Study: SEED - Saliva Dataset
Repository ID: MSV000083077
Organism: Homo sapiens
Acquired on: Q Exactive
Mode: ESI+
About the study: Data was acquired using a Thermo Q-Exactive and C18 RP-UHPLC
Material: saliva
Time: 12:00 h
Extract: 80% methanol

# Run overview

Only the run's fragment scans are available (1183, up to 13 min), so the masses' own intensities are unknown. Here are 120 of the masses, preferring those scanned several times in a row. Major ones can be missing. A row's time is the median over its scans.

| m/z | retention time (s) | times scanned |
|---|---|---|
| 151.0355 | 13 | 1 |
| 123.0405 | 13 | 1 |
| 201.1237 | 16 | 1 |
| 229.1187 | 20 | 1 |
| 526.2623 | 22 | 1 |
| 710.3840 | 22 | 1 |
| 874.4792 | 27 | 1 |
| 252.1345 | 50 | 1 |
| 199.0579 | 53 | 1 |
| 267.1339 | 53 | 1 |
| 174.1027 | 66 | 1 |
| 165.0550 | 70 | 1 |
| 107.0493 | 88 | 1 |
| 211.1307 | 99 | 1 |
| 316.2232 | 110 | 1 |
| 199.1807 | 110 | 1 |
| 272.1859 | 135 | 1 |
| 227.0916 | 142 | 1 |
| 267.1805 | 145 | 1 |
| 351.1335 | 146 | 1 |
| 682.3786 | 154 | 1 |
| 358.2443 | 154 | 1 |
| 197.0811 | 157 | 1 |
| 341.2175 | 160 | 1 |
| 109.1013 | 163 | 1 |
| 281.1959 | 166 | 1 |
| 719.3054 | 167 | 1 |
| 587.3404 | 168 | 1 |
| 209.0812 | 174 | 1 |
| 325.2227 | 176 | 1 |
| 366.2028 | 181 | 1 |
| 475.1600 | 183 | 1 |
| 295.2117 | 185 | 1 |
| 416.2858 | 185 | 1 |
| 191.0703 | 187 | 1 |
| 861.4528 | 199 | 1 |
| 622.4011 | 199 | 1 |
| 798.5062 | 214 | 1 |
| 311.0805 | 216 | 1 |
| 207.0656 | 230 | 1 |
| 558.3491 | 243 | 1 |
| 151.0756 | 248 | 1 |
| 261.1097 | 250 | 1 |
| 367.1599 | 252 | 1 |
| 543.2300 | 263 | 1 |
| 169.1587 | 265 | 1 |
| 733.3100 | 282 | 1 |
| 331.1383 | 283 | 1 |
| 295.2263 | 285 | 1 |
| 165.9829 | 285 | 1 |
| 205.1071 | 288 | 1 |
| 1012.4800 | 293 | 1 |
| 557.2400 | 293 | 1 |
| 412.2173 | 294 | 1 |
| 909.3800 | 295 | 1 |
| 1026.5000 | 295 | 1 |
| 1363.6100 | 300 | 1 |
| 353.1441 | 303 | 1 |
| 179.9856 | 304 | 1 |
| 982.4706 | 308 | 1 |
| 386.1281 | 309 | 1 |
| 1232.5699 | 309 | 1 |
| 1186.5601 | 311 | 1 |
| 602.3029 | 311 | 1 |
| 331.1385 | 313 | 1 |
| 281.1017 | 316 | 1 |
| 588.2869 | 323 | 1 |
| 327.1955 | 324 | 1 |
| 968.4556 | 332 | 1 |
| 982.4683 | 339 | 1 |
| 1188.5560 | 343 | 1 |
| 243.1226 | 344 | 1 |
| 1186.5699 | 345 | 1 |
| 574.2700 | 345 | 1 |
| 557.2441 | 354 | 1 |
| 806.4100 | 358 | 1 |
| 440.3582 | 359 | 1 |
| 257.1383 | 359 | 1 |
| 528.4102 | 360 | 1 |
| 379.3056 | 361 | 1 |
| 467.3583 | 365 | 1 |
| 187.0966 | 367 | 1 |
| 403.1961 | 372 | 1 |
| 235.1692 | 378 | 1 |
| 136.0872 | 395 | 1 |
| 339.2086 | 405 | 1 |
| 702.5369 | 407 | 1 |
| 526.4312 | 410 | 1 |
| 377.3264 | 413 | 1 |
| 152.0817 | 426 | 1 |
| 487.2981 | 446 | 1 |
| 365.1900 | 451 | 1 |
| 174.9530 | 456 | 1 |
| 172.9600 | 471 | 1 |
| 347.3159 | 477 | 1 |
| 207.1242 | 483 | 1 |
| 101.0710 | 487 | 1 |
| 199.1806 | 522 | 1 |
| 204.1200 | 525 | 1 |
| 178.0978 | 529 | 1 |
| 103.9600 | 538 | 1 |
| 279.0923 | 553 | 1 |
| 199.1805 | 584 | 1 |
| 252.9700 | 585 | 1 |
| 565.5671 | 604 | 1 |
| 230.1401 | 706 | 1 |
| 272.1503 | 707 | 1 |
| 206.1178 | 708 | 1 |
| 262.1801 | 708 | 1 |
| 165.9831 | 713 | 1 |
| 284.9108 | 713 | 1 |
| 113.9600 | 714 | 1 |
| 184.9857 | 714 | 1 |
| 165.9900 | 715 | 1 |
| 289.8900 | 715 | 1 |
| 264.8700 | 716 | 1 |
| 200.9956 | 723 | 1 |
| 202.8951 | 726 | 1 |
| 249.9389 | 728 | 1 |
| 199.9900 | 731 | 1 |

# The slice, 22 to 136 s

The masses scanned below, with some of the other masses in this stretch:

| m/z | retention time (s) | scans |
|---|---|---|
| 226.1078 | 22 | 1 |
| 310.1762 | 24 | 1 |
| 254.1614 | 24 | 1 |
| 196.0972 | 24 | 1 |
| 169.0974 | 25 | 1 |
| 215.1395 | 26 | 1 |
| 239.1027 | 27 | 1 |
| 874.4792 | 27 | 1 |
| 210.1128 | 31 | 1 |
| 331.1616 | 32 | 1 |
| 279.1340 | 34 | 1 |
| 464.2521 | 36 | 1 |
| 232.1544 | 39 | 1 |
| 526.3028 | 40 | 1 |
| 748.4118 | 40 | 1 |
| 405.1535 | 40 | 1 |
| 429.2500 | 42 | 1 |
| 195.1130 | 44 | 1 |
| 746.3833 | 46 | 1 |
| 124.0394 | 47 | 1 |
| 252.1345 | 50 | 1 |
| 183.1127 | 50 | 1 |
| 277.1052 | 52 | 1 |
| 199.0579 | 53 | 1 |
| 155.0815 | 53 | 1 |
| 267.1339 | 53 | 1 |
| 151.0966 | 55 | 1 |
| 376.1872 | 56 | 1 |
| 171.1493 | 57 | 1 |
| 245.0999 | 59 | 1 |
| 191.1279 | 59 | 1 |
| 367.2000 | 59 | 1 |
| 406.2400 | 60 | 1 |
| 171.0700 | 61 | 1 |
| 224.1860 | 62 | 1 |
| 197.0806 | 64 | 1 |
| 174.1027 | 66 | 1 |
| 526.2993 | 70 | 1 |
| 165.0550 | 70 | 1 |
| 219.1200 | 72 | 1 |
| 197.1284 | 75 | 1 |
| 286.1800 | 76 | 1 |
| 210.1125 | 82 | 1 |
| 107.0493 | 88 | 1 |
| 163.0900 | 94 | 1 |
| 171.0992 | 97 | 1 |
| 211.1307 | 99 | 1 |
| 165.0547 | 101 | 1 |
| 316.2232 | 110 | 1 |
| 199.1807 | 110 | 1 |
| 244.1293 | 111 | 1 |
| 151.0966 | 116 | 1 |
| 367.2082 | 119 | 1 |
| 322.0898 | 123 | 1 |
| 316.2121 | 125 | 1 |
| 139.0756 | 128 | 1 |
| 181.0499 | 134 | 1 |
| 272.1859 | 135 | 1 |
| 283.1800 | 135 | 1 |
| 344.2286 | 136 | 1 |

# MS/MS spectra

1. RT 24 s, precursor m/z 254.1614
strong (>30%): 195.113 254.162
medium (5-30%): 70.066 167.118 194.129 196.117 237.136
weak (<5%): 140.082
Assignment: Composition C11H20N5O2+; not identified further. Confidence 1.00. Likely class: Carboxylic acids and derivatives.
Fragment ions: 254.162 precursor | 195.113 C10H15N2O2+ (CH5N3 lost) | 194.129 C10H16N3O+ (CH4N2O lost) | 167.118 C9H15N2O+ (C2H5N3O lost) | 140.082 C6H10N3O+ | 70.066 C4H8N+

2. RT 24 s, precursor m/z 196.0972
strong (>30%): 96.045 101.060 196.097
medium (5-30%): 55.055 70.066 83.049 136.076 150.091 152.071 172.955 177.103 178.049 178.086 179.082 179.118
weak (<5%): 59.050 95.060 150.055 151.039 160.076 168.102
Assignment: Composition C10H14NO3+; not identified further. Confidence 0.99.
Candidates for C10H13NO3 [M+H]+, with the chance of each: 5-(4-oxo-1-pyridinyl)pentanoic acid, O=C(O)CCCCn1ccc(=O)cc1 13% | O=C([O-])CCCC[n+]1cccc(O)c1 (in silico) 3% | none of these 84%
Fragment ions: 196.097 precursor | 178.086 C10H12NO2+ (H2O lost) | 168.102 C9H14NO2+ (CO lost) | 160.076 C10H10NO+ (2 H2O lost) | 152.071 C8H10NO2+ (C2H4O lost) | 151.039 C8H7O3+ (C2H7N lost) | 150.091 C9H12NO+ (CH2O2 lost) | 150.055 C8H8NO2+ (C2H6O lost) | 136.076 C8H10NO+ (C2H4O2 lost) | 101.060 C5H9O2+ (C5H5NO lost) | 96.045 C5H6NO+ | 83.049 C5H7O+ | 70.066 C4H8N+ | 59.050 C3H7O+ | 55.055 C4H7+

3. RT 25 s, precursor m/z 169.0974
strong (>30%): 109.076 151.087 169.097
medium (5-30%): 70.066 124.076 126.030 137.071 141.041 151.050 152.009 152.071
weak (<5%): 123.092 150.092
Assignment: Composition C8H13N2O2+; not identified further. Confidence 1.00.
Fragment ions: 169.097 precursor | 152.071 C8H10NO2+ (NH3 lost) | 151.087 C8H11N2O+ (H2O lost) | 137.071 C7H9N2O+ (CH4O lost) | 124.076 C7H10NO+ (CH3NO lost) | 123.092 C7H11N2+ (CH2O2 lost) | 109.076 C6H9N2+ (C2H4O2 lost) | 70.066 C4H8N+ (C4H5NO2 lost)

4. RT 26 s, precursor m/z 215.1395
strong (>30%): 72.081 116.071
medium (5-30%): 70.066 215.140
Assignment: Valylproline, C10H18N2O3, [M+H]+, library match (level 2). SMILES CC(C)C(N)C(=O)N1CCCC1C(=O)O. Class: Carboxylic acids and derivatives.
Fragment ions: 215.140 precursor | 116.071 C5H10NO2+ (piece *N1CCCC1C(=O)O) | 72.081 C4H10N+ valine immonium | 70.066 C4H8N+ pyrrolinium (proline/pyrrolidine immonium)

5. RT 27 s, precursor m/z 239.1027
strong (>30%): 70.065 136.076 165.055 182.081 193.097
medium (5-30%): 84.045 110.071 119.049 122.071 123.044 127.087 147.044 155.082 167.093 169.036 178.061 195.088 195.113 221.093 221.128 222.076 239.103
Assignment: [M+H]+ of C11H14N2O4. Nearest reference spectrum Gly-Tyr, NCC(=O)NC(Cc1ccc(O)cc1)C(=O)O; the fit is partial, so an isomer is as likely.
Fragment ions: 239.103 precursor | 193.097 C10H13N2O2+ (CH2O2 lost) | 182.081 C9H12NO3+ (C2H3NO lost) | 165.055 C9H9O3+ (C2H6N2O lost) | 147.044 C9H7O2+ (C2H8N2O2 lost) | 136.076 C8H10NO+ | 123.044 C7H7O2+ | 119.049 C8H7O+

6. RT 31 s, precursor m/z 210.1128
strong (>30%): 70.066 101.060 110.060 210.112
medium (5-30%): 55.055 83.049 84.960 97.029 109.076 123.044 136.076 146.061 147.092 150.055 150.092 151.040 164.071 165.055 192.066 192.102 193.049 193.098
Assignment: Likely formula C11H15NO3 ([M+H]+, ion C11H16NO3+). Confidence 0.84.
Fragment ions: 210.112 precursor | 192.102 C11H14NO2+ (H2O lost) | 165.055 C9H9O3+ (C2H7N lost) | 164.071 C9H10NO2+ (C2H6O lost) | 151.040 C8H7O3+ (C3H9N lost) | 150.092 C9H12NO+ (C2H4O2 lost) | 150.055 C8H8NO2+ (C3H8O lost) | 146.061 C9H8NO+ | 136.076 C8H10NO+ (C3H6O2 lost) | 123.044 C7H7O2+ (C4H9NO lost) | 110.060 C6H8NO+ | 101.060 C5H9O2+ | 97.029 C5H5O2+ | 83.049 C5H7O+ | 70.066 C4H8N+ | 55.055 C4H7+

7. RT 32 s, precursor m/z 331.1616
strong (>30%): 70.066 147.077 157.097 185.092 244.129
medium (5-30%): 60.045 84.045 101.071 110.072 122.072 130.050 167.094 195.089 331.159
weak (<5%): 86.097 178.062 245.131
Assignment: Likely formula C13H22N4O6 ([M+H]+, ion C13H23N4O6+). Confidence 1.00.
Candidates for C13H22N4O6 [M+H]+, with the chance of each: Ser-Pro-Gln, NC(=O)CCC(NC(=O)C1CCCN1C(=O)C(N)CO)C(=O)O 49% | none of these 51%
Fragment ions: 331.159 precursor | 244.129 C10H18N3O4+ (C3H5NO2 lost) | 195.089 C8H11N4O2+ | 185.092 C8H13N2O3+ | 178.062 C8H8N3O2+ | 167.094 C7H11N4O+ | 157.097 C7H13N2O2+ | 147.077 C5H11N2O3+ | 130.050 C5H8NO3+ | 122.072 C6H8N3+ | 110.072 C5H8N3+ | 101.071 C4H9N2O+ | 86.097 C5H12N+ | 84.045 C4H6NO+ | 70.066 C4H8N+ | 60.045 C2H6NO+

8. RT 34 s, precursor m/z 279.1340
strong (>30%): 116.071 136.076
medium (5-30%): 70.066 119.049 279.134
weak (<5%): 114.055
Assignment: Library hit: tyrosyl-proline; C14H18N2O4; [M+H]+; NC(Cc1ccc(O)cc1)C(=O)N1CCCC1C(=O)O.
Fragment ions: 279.134 precursor | 136.076 C8H10NO+ tyrosine immonium | 119.049 C8H7O+ | 116.071 C5H10NO2+ (piece *N1CCCC1C(=O)O) | 114.055 C5H8NO2+ (piece *N1CCCC1C(=O)O) | 70.066 C4H8N+ pyrrolinium (proline/pyrrolidine immonium)

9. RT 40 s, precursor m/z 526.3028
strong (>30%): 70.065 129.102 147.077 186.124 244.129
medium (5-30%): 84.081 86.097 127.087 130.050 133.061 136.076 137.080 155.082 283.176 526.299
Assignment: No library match. Ranked ion formulas (unconfirmed): C28H40N5O5+, score 0.18. Small ions: 155.082 C7H11N2O2+, 147.077 C5H11N2O3+, 136.076 C8H10NO+, 130.050 C5H8NO3+, 129.102 C6H13N2O+, 127.087 C6H11N2O+, 86.097 C5H12N+, 84.081 C5H10N+, 70.065 C4H8N+.

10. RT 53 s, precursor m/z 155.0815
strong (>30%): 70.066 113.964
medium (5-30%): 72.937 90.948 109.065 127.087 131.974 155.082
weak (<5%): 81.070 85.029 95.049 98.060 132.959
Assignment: Tentatively Cyclo-prolylglycine, O=C1NCC(=O)N2CCCC12 or a related isomer (C7H10N2O2, [M+H]+). Confidence 0.64. Likely class: Carboxylic acids and derivatives.
Fragment ions: 155.082 precursor | 127.087 C6H11N2O+ (CO lost) | 98.060 C5H8NO+ (C2H3NO lost) | 95.049 C6H7O+ (CH4N2O lost) | 85.029 C4H5O2+ (C3H6N2 lost) | 81.070 C6H9+ (CH2N2O2 lost) | 70.066 C4H8N+ (C3H3NO2 lost)

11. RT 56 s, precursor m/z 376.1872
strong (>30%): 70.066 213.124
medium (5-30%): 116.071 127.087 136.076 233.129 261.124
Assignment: [M+H]+ of C19H25N3O5; probably Tyr-Pro-Pro, NC(Cc1ccc(O)cc1)C(=O)N1CCCC1C(=O)N1CCCC1C(=O)O or a near isomer. Confidence 0.75. Likely class: Polypeptides.
Fragment ions: 261.124 C14H17N2O3+ | 233.129 C13H17N2O2+ | 213.124 C10H17N2O3+ | 136.076 C8H10NO+ | 127.087 C6H11N2O+ | 116.071 C5H10NO2+ | 70.066 C4H8N+

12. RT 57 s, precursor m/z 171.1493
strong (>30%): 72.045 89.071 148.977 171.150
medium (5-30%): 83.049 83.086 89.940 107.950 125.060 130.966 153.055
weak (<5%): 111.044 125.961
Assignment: Tentatively 3-Cyclohexyl-1,1-dimethylurea, CN(C)C(=O)NC1CCCCC1 (C9H18N2O, [M+H]+). Confidence 0.58.
Candidates for C9H18N2O [M+H]+, with the chance of each: 3-Cyclohexyl-1,1-dimethylurea, CN(C)C(=O)NC1CCCCC1 58% | none of these 42%
Fragment ions: 171.150 precursor | 89.071 C3H9N2O+ (C6H10 lost) | 83.086 C6H11+ (C3H8N2O lost) | 83.049 C5H7O+ (C4H12N2 lost) | 72.045 C3H6NO+ (C6H13N lost)

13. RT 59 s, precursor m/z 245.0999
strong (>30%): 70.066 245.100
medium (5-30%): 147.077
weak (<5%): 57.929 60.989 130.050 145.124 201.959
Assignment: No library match. No confident formula. Small ions: 70.066 C4H8N+.

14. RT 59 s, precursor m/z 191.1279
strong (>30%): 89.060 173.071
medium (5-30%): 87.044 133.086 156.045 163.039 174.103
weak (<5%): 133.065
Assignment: Composition C9H19O4+; not identified further. A better scan would help confirm this.

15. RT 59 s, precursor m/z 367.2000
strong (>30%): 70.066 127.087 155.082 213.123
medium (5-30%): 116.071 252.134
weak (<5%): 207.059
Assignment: Tentatively NCC(=O)N1CCCC1C(=O)N1CCCC1C(=O)N1CCCC1C(=O)O or a related isomer (C17H26N4O5, [M+H]+). Confidence 0.65. Likely class: Polypeptides.
Fragment ions: 252.134 C12H18N3O3+ | 213.123 C10H17N2O3+ | 155.082 C7H11N2O2+ | 127.087 C6H11N2O+ | 116.071 C5H10NO2+ | 70.066 C4H8N+

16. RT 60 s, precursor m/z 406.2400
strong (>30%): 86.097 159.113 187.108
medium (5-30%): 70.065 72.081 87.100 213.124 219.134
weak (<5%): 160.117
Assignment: Ion formula probably C17H33N4O7+. The selected precursor is its M+1 isotope peak. Confidence 0.52.

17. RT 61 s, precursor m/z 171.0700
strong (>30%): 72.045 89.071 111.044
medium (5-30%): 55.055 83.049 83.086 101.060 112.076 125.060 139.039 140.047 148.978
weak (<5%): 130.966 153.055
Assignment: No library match. No confident formula. Small ions: 112.076 C6H10NO+, 83.086 C6H11+, 55.055 C4H7+.

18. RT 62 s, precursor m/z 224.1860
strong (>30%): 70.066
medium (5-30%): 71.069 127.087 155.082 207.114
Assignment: Ion formula probably C10H26NO4+. A better scan would help confirm this. Confidence 0.71.
Candidates for C10H22O4 [M+NH4]+, with the chance of each: Triethylene glycol monobutyl ether, CCCCOCCOCCOCCO 10% | none of these 90%
Fragment ions: 70.066 C4H8N+

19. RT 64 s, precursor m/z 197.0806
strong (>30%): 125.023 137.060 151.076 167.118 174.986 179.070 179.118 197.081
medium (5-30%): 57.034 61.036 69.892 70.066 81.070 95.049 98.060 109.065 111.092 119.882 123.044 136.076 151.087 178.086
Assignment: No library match. No confident formula. Losses from the precursor: H2O to 179.070, CH2O2 to 151.076, C2H4O2 to 137.060. Small ions: 151.087 C8H11N2O+, 136.076 C8H10NO+, 125.023 C6H5O3+, 123.044 C7H7O2+, 109.065 C7H9O+, 95.049 C6H7O+, 81.070 C6H9+, 57.034 C3H5O+.

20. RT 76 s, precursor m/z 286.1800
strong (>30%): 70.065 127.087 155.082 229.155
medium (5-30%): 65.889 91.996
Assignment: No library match. No confident formula. Small ions: 70.065 C4H8N+.

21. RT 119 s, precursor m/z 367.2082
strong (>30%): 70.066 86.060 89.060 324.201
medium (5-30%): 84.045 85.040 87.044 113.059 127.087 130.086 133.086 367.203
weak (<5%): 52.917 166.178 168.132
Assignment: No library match. Ranked ion formulas (unconfirmed): C15H31N2O8+, score 0.48. Small ions: 133.086 C6H13O3+, 130.086 C6H12NO2+, 127.087 C6H11N2O+, 89.060 C4H9O2+, 87.044 C4H7O2+, 86.060 C4H8NO+, 85.040 C3H5N2O+, 84.045 C4H6NO+, 70.066 C4H8N+.

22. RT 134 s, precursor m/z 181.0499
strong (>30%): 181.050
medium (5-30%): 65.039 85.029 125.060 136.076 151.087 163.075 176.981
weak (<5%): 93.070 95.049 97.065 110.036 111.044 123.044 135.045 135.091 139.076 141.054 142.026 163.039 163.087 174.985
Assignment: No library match. No confident formula. Losses from the precursor: H2O to 163.039, CH2O2 to 135.045, C3H2O3 to 95.049. Small ions: 141.054 C7H9O3+, 125.060 C7H9O2+, 111.044 C6H7O2+, 93.070 C7H9+, 85.029 C4H5O2+, 65.039 C5H5+.

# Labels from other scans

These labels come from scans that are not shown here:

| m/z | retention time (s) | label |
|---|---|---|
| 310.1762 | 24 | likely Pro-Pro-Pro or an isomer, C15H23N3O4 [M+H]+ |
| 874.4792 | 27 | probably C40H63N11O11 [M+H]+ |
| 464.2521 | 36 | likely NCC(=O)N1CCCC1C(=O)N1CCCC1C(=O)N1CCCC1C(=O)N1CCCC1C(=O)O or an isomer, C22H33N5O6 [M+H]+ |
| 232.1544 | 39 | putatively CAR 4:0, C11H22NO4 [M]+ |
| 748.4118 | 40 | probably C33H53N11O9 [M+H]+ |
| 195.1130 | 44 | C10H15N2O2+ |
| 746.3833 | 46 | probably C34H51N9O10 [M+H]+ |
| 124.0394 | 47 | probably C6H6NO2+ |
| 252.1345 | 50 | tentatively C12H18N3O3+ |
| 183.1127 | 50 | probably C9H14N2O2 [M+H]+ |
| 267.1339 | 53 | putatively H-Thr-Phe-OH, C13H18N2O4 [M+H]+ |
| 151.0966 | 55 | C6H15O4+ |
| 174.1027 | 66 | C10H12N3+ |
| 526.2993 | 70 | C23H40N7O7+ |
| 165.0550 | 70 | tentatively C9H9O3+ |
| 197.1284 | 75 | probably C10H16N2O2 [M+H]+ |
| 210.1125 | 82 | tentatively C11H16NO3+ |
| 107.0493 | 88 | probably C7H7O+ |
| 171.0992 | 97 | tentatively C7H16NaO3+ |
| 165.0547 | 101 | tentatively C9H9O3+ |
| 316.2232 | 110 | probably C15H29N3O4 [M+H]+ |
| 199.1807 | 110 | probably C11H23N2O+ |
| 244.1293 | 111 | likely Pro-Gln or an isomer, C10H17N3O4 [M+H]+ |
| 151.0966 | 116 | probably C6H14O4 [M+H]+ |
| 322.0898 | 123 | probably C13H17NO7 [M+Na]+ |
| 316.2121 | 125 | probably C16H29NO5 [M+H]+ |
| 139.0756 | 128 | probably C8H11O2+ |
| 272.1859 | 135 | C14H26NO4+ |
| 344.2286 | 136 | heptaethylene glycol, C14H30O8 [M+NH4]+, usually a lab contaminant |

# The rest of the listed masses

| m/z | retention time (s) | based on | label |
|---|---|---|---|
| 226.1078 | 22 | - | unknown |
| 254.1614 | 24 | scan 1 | C11H20N5O2+ |
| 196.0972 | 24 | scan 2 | C10H14NO3+ |
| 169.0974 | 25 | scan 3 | C8H13N2O2+ |
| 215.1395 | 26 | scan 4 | putatively Valylproline, C10H18N2O3 [M+H]+ |
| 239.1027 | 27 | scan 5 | tentatively Gly-Tyr or an isomer, C11H14N2O4 [M+H]+ |
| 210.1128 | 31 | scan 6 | probably C11H15NO3 [M+H]+ |
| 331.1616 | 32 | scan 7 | probably C13H22N4O6 [M+H]+ |
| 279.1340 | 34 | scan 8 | putatively tyrosyl-proline, C14H18N2O4 [M+H]+ |
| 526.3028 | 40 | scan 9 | unknown |
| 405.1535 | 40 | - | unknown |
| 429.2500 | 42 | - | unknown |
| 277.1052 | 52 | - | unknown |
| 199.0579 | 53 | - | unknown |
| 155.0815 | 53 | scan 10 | tentatively Cyclo-prolylglycine or an isomer, C7H10N2O2 [M+H]+ |
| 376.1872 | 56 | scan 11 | likely Tyr-Pro-Pro or an isomer, C19H25N3O5 [M+H]+ |
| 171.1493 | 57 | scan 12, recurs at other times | tentatively 3-Cyclohexyl-1,1-dimethylurea, C9H18N2O [M+H]+ (perhaps background, or a peak's tail) |
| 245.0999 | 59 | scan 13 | unknown |
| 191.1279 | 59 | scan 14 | probably C9H19O4+ |
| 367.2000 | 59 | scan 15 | tentatively NCC(=O)N1CCCC1C(=O)N1CCCC1C(=O)N1CCCC1C(=O)O or an isomer, C17H26N4O5 [M+H]+ |
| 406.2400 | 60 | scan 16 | perhaps an isotope peak of C17H33N4O7+ |
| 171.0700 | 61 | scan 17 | unknown |
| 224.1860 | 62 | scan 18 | tentatively C10H26NO4+ |
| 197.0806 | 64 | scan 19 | unknown |
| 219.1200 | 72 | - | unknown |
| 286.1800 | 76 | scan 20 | unknown |
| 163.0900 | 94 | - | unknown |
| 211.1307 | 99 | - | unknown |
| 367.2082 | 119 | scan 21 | unknown |
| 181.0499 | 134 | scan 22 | unknown |
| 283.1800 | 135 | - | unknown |